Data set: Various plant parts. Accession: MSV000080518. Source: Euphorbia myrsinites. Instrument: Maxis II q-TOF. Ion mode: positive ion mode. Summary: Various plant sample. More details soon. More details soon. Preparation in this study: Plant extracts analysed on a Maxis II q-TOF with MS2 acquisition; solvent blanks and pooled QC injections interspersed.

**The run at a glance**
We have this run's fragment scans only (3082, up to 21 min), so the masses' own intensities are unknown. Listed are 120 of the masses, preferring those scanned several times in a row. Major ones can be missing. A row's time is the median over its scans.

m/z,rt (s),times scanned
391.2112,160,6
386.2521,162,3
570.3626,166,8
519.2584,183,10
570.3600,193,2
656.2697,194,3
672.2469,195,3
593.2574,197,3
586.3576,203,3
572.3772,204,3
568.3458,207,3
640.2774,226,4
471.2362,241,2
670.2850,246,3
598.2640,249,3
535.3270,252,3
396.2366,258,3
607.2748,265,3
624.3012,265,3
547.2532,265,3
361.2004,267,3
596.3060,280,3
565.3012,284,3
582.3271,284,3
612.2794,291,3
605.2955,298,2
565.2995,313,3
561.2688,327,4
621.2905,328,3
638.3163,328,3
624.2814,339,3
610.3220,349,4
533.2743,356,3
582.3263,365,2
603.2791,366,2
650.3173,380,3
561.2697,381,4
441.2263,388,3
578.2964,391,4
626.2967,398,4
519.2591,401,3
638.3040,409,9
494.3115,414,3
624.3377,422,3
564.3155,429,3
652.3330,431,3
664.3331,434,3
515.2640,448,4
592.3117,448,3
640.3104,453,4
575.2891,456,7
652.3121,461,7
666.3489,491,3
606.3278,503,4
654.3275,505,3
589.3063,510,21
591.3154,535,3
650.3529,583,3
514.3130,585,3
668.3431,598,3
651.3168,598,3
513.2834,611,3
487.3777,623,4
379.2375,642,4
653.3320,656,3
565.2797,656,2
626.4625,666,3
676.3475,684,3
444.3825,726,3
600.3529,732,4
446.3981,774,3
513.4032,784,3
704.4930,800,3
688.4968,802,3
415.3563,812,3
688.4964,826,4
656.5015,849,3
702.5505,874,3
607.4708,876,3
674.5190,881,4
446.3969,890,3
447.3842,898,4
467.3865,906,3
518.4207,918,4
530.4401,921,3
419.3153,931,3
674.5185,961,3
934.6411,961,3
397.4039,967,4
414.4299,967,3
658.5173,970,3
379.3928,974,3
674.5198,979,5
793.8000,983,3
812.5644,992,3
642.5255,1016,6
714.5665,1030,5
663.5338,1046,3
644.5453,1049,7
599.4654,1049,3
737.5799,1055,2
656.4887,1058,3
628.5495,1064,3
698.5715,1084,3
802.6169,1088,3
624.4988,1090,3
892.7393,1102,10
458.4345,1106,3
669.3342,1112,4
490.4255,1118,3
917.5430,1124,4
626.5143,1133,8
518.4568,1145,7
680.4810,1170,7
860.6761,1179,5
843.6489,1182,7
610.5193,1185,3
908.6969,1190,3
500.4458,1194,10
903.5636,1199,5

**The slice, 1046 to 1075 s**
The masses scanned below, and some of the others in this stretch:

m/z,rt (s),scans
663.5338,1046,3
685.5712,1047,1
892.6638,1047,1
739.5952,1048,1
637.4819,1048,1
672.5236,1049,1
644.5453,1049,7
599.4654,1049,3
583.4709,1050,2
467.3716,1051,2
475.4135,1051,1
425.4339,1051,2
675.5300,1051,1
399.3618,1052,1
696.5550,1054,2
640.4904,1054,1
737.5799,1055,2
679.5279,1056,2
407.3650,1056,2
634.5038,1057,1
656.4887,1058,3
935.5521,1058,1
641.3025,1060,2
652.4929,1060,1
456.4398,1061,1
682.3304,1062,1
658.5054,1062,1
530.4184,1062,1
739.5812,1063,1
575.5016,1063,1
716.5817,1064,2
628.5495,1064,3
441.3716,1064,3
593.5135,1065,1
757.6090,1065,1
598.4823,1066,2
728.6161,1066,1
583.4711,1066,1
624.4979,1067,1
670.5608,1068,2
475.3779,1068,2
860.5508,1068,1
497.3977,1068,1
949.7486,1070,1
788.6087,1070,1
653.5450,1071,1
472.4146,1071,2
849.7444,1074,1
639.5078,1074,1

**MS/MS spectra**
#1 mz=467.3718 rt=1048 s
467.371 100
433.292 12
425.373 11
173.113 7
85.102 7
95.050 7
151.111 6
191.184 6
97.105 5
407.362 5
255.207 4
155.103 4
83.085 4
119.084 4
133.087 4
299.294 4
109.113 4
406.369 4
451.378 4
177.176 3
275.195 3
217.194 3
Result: Fragments with one fitting formula: 151.111 C10H15O+, 85.102 C6H13+, 83.085 C6H11+. No formula scored well. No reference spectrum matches.

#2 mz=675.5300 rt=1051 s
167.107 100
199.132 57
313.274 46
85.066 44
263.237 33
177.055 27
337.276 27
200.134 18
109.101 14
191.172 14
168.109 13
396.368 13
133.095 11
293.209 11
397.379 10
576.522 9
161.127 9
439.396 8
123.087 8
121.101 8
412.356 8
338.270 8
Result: Fragments with one fitting formula: 109.101 C8H13+. No formula scored well. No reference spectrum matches.

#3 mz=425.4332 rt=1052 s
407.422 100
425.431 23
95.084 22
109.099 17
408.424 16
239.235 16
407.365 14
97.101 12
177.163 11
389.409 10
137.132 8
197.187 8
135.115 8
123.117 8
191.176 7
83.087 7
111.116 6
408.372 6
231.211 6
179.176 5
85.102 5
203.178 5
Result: C28H57O2+; most likely C28H56O2 as [M+H]+. No structure assigned. (p = 0.92). Likely class: Fatty Acyls. A better scan would help confirm this.
Peaks:
95.084: C7H11+
97.101: C7H13+
111.116: C8H15+
135.115: C10H15+
137.132: C10H17+
177.163: C13H21+
239.235: C16H31O+
407.422: C28H55O+ (loss of H2O)
425.431: precursor

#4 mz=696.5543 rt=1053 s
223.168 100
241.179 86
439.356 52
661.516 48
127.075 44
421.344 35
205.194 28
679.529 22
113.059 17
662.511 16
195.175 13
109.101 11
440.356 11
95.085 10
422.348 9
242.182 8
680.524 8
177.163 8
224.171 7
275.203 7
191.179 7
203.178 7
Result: C44H74NO5+; most likely C44H70O5 as [M+NH4]+. No structure assigned. (p = 0.83).
Peaks:
95.085: C7H11+
109.101: C8H13+
113.059: C6H9O2+
127.075: C7H11O2+
177.163: C13H21+
191.179: C14H23+
203.178: C15H23+
205.194: C15H25+
223.168: C14H23O2+
241.179: C14H25O3+
421.344: C30H45O+
439.356: C30H47O2+
661.516: C44H69O4+ (loss of H2O + NH3)
662.511: C43H68NO4+
679.529: C44H71O5+ (loss of NH3)
680.524: C43H70NO5+ (loss of CH4)

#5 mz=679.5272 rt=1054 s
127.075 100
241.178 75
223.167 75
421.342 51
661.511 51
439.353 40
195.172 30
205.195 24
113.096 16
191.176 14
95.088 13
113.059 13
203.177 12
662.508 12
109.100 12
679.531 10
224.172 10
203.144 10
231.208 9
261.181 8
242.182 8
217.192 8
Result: Appears at about the same time as scan 4, and together they fit one molecule, C44H70O5, as [M+NH4]+ there and [M+H]+ here. The ion is then C44H71O5+.
Peaks:
109.100: C8H13+
113.059: C6H9O2+
113.096: C7H13O+
127.075: C7H11O2+
195.172: C13H23O+
203.177: C15H23+
205.195: C15H25+
231.208: C17H27+
241.178: C14H25O3+
421.342: C30H45O+
439.353: C30H47O2+
679.531: precursor

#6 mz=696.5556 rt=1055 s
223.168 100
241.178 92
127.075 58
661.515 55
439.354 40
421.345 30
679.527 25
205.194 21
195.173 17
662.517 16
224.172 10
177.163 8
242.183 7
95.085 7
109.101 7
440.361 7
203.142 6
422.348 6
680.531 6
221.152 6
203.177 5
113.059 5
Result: C44H74NO5+; most likely C44H70O5 as [M+NH4]+. No structure assigned. (p = 0.83).
Peaks:
95.085: C7H11+
109.101: C8H13+
113.059: C6H9O2+
127.075: C7H11O2+
177.163: C13H21+
195.173: C13H23O+
203.142: C14H19O+
205.194: C15H25+
221.152: C14H21O2+
223.168: C14H23O2+
241.178: C14H25O3+
421.345: C30H45O+
439.354: C30H47O2+
661.515: C44H69O4+ (loss of H2O + NH3)
679.527: C44H71O5+ (loss of NH3)

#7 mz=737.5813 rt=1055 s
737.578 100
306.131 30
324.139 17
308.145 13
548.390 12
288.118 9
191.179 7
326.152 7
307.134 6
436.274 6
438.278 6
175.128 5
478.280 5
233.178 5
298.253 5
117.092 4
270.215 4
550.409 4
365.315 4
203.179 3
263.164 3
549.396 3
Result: Best ion formula, uncertain: C46H77N2O5+. Another ion of the same compound would help confirm this.

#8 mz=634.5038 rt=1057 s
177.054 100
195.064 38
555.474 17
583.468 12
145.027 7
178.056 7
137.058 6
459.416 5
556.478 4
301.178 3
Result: C38H68NO6+; most likely C38H64O6 as [M+NH4]+. No structure assigned. (p = 0.95). Likely class: Cinnamic acids and derivatives.
Possible structures for C38H64O6 [M+NH4]+ (probability):
COc1cc(C=CC(=O)OCCCCCCCCCCCCCCCCCCCCCCCCCCCC(=O)O)ccc1O (in silico): 11%
not listed: 89%
Peaks:
137.058: C8H9O2+
145.027: C9H5O2+
177.054: C10H9O3+
195.064: C10H11O4+
459.416: C31H55O2+
555.474: C37H63O3+ (loss of CH5NO3)

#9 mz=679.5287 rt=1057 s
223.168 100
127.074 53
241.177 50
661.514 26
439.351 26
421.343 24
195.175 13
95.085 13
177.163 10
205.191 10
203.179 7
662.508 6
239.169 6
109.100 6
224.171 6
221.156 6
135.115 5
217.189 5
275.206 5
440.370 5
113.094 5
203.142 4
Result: Elutes with scan 4, and together they fit one molecule, C44H70O5, as [M+NH4]+ there and [M+H]+ here. So this ion is probably C44H71O5+.
Peaks:
95.085: C7H11+
109.100: C8H13+
127.074: C7H11O2+
177.163: C13H21+
203.142: C14H19O+
203.179: C15H23+
223.168: C14H23O2+
421.343: C30H45O+
661.514: C44H69O4+ (loss of H2O)

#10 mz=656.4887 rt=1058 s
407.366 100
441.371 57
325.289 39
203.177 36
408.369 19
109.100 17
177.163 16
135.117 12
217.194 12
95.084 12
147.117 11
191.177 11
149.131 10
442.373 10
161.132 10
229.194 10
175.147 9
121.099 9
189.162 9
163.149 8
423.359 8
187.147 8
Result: Best ion formula, uncertain: C38H67NNaO6+. Another ion of the same compound would help confirm this. (p = 0.82).
Peaks:
95.084: C7H11+
109.100: C8H13+
135.117: C10H15+
147.117: C11H15+
175.147: C13H19+
177.163: C13H21+
187.147: C14H19+
189.162: C14H21+
191.177: C14H23+
203.177: C15H23+
217.194: C16H25+
229.194: C17H25+
325.289: C24H37+
407.366: C30H47+

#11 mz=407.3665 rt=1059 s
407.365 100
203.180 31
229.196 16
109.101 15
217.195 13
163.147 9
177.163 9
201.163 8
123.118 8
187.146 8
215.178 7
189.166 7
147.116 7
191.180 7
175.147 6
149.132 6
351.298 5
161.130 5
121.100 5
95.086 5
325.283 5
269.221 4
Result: C30H47+; most likely C30H50O2 as [M+H-2H2O]+. No structure assigned. A better scan would help confirm this. (p = 0.71).
Peaks:
95.086: C7H11+
109.101: C8H13+
147.116: C11H15+
163.147: C12H19+
175.147: C13H19+
177.163: C13H21+
187.146: C14H19+
191.180: C14H23+
201.163: C15H21+
203.180: C15H23+
215.178: C16H23+
217.195: C16H25+
407.365: precursor

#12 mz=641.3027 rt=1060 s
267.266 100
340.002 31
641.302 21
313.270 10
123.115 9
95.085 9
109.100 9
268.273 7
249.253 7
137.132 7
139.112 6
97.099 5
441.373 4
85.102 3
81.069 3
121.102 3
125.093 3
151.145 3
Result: Fragments with one fitting formula: 137.132 C10H17+, 95.085 C7H11+. No formula scored well. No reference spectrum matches.

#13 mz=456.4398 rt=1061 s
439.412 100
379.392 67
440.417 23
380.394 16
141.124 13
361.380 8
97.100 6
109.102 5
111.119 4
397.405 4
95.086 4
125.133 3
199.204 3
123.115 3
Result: C28H58NO3+; most likely C28H54O3 as [M+NH4]+. No structure assigned. (p = 0.97). Likely class: Fatty Acyls.
Peaks:
95.086: C7H11+
97.100: C7H13+
109.102: C8H13+
361.380: C26H49+
379.392: C26H51O+ (loss of C2H7NO2)
439.412: C28H55O3+ (loss of NH3)

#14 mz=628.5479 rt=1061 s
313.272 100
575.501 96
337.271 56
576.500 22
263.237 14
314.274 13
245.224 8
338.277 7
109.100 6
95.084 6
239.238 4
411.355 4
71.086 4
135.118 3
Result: The ion is C37H74NO6+. (p = 0.99).
Peaks:
95.084: C7H11+
109.100: C8H13+
245.224: C18H29+
263.237: C18H31O+
313.272: C19H37O3+
337.271: C21H37O3+
575.501: C37H67O4+ (loss of 2 H2O + NH3)

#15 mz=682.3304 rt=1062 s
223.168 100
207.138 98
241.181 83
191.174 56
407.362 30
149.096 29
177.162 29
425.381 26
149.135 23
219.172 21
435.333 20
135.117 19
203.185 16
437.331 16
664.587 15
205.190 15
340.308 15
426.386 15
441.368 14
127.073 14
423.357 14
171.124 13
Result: Fragments with one fitting formula: 149.096 C10H13O+, 135.117 C10H15+. No formula scored well. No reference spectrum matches.

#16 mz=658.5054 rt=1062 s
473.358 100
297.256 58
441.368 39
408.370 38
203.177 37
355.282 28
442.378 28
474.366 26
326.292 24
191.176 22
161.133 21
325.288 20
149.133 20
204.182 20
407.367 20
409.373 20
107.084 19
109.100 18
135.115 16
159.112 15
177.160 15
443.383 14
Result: Fragments with one fitting formula: 109.100 C8H13+, 107.084 C8H11+. No formula scored well. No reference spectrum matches.

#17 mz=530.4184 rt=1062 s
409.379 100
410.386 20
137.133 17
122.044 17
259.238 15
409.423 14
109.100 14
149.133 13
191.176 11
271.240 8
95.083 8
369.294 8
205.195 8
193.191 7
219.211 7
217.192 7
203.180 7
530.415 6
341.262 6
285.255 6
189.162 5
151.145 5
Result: Best ion formula, uncertain: C31H57NNaO4+. Another ion of the same compound would help confirm this. (p = 0.64).
Peaks:
109.100: C8H13+
122.044: C3H8NO4+
205.195: C15H25+
219.211: C16H27+
369.294: C20H42NaO4+
530.415: precursor

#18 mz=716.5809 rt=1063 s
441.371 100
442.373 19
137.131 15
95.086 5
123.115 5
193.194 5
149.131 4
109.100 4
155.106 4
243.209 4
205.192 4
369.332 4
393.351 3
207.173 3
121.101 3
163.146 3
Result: C44H78NO6+; most likely C44H74O6 as [M+NH4]+. No structure assigned. (p = 0.70).
Peaks:
95.086: C7H11+
109.100: C8H13+
123.115: C9H15+
137.131: C10H17+
155.106: C9H15O2+
193.194: C14H25+
243.209: C18H27+
441.371: C30H49O2+

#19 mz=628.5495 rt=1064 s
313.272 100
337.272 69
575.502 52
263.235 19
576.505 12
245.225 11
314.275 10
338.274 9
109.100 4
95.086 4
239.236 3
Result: Best ion formula, uncertain: C37H74NO6+.
Peaks:
109.100: C8H13+
245.225: C18H29+
263.235: C18H31O+
313.272: C19H37O3+
337.272: C21H37O3+
575.502: C37H67O4+ (loss of 2 H2O + NH3)

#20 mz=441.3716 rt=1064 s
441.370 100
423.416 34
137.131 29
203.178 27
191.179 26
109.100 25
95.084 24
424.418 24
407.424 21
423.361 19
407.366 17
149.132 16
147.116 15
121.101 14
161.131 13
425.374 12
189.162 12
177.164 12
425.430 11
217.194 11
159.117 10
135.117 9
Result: The ion is C30H49O2+. (p = 1.00). Likely class: Prenol lipids.
Peaks:
109.100: C8H13+
135.117: C10H15+
137.131: C10H17+
147.116: C11H15+
189.162: C14H21+
191.179: C14H23+
203.178: C15H23+
217.194: C16H25+
423.361: C30H47O+ (loss of H2O)
441.370: precursor

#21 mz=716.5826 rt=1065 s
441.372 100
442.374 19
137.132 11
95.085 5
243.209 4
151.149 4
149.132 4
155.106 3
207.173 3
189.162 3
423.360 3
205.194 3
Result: C44H78NO6+; most likely C44H74O6 as [M+NH4]+. No structure assigned. (p = 0.71).
Peaks:
95.085: C7H11+
137.132: C10H17+
441.372: C30H49O2+

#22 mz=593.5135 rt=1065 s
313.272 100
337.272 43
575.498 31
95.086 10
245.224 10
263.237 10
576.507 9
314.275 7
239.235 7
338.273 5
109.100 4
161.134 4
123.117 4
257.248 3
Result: C37H69O5+; most likely C37H68O5 as [M+H]+. No structure assigned. (p = 0.99). Likely class: Glycerolipids.
Peaks:
95.086: C7H11+
109.100: C8H13+
123.117: C9H15+
239.235: C16H31O+
245.224: C18H29+
263.237: C18H31O+
313.272: C19H37O3+
337.272: C21H37O3+
575.498: C37H67O4+ (loss of H2O)

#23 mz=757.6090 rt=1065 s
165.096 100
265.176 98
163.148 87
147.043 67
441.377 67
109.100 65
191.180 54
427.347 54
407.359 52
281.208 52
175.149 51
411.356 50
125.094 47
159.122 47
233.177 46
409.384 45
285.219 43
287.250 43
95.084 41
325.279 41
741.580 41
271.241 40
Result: Best ion formula, uncertain: C46H81N2O6+. Another ion of the same compound would help confirm this.

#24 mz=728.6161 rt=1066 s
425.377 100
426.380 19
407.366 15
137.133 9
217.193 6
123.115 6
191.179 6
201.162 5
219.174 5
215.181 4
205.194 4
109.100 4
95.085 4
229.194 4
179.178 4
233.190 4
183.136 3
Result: Best ion formula, uncertain: C46H82NO5+. (p = 0.80).
Peaks:
109.100: C8H13+
137.133: C10H17+
191.179: C14H23+
205.194: C15H25+
217.193: C16H25+
219.174: C15H23O+
407.366: C30H47+
425.377: C30H49O+

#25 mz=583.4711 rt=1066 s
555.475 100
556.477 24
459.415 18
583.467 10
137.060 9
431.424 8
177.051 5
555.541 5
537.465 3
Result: Best ion formula, uncertain: C38H63O4+. (p = 0.72).
Peaks:
431.424: C30H55O+
459.415: C31H55O2+
555.475: C37H63O3+ (loss of CO)
583.467: precursor

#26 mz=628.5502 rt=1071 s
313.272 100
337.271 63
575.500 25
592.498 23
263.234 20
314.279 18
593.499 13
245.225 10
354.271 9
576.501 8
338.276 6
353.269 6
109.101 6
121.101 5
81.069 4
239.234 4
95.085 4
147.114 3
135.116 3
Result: Best ion formula, uncertain: C37H74NO6+.
Peaks:
81.069: C6H9+
109.101: C8H13+
245.225: C18H29+
313.272: C19H37O3+
337.271: C21H37O3+
575.500: C37H67O4+ (loss of 2 H2O + NH3)

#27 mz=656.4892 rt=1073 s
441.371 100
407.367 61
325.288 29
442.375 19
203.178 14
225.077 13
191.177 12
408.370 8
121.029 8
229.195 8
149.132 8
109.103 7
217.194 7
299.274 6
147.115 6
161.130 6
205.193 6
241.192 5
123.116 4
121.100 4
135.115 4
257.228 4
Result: Best ion formula, uncertain: C40H66NO6+. (p = 0.75).
Peaks:
121.029: C7H5O2+
123.116: C9H15+
191.177: C14H23+
203.178: C15H23+
205.193: C15H25+
217.194: C16H25+
225.077: C14H11NO2+•
229.195: C17H25+
325.288: C24H37+
407.367: C30H47+
441.371: C30H49O2+

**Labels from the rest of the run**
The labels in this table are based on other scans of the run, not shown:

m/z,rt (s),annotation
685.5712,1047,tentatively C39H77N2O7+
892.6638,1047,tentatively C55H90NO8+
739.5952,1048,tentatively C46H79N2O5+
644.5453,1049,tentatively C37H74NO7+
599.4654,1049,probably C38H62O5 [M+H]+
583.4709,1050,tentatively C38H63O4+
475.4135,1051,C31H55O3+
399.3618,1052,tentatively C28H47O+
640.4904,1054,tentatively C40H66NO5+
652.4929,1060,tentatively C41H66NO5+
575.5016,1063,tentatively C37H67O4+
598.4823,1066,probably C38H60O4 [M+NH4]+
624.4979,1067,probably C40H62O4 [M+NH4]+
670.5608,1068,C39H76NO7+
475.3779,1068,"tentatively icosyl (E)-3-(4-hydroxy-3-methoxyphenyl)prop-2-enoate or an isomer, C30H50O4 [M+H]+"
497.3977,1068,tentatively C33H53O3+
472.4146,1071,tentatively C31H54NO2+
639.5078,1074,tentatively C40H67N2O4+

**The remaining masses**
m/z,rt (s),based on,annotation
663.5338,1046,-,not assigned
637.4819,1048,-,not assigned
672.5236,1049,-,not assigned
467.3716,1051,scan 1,not assigned
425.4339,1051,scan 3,probably C28H56O2 [M+H]+
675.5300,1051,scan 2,not assigned
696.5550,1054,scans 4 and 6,probably C44H70O5 [M+NH4]+
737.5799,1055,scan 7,tentatively C46H77N2O5+
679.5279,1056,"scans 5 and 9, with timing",probably [M+H]+ of the molecule that gives 696.5550 (C44H70O5)
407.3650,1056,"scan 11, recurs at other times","probably C30H50O2 [M+H-2H2O]+ (perhaps background, or a peak's tail)"
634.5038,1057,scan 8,probably C38H64O6 [M+NH4]+
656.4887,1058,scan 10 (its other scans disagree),tentatively C38H67NNaO6+
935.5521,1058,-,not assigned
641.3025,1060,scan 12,not assigned
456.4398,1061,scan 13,probably C28H54O3 [M+NH4]+
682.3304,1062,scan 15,not assigned
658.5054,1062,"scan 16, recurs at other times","not assigned (perhaps background, or a peak's tail)"
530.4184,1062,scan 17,tentatively C31H57NNaO4+
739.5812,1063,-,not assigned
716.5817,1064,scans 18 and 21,probably C44H74O6 [M+NH4]+
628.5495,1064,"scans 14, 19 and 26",C37H74NO6+
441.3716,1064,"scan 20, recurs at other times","C30H49O2+ (perhaps background, or a peak's tail)"
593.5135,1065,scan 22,probably C37H68O5 [M+H]+
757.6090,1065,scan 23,tentatively C46H81N2O6+
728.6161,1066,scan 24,tentatively C46H82NO5+
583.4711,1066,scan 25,tentatively C38H63O4+
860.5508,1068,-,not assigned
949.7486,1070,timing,probably [2M+H]+ of the molecule that gives 475.3779 (C30H50O4)
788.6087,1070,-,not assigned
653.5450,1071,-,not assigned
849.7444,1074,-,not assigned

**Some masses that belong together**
- At 1054 s, 2 masses probably come from one molecule, C44H70O5: 696.5550 [M+NH4]+ and 679.5279 [M+H]+.
- At 1068 s, 2 masses probably come from one molecule, tentatively icosyl (E)-3-(4-hydroxy-3-methoxyphenyl)prop-2-enoate or an isomer (C30H50O4): 475.3779 [M+H]+ and 949.7486 [2M+H]+.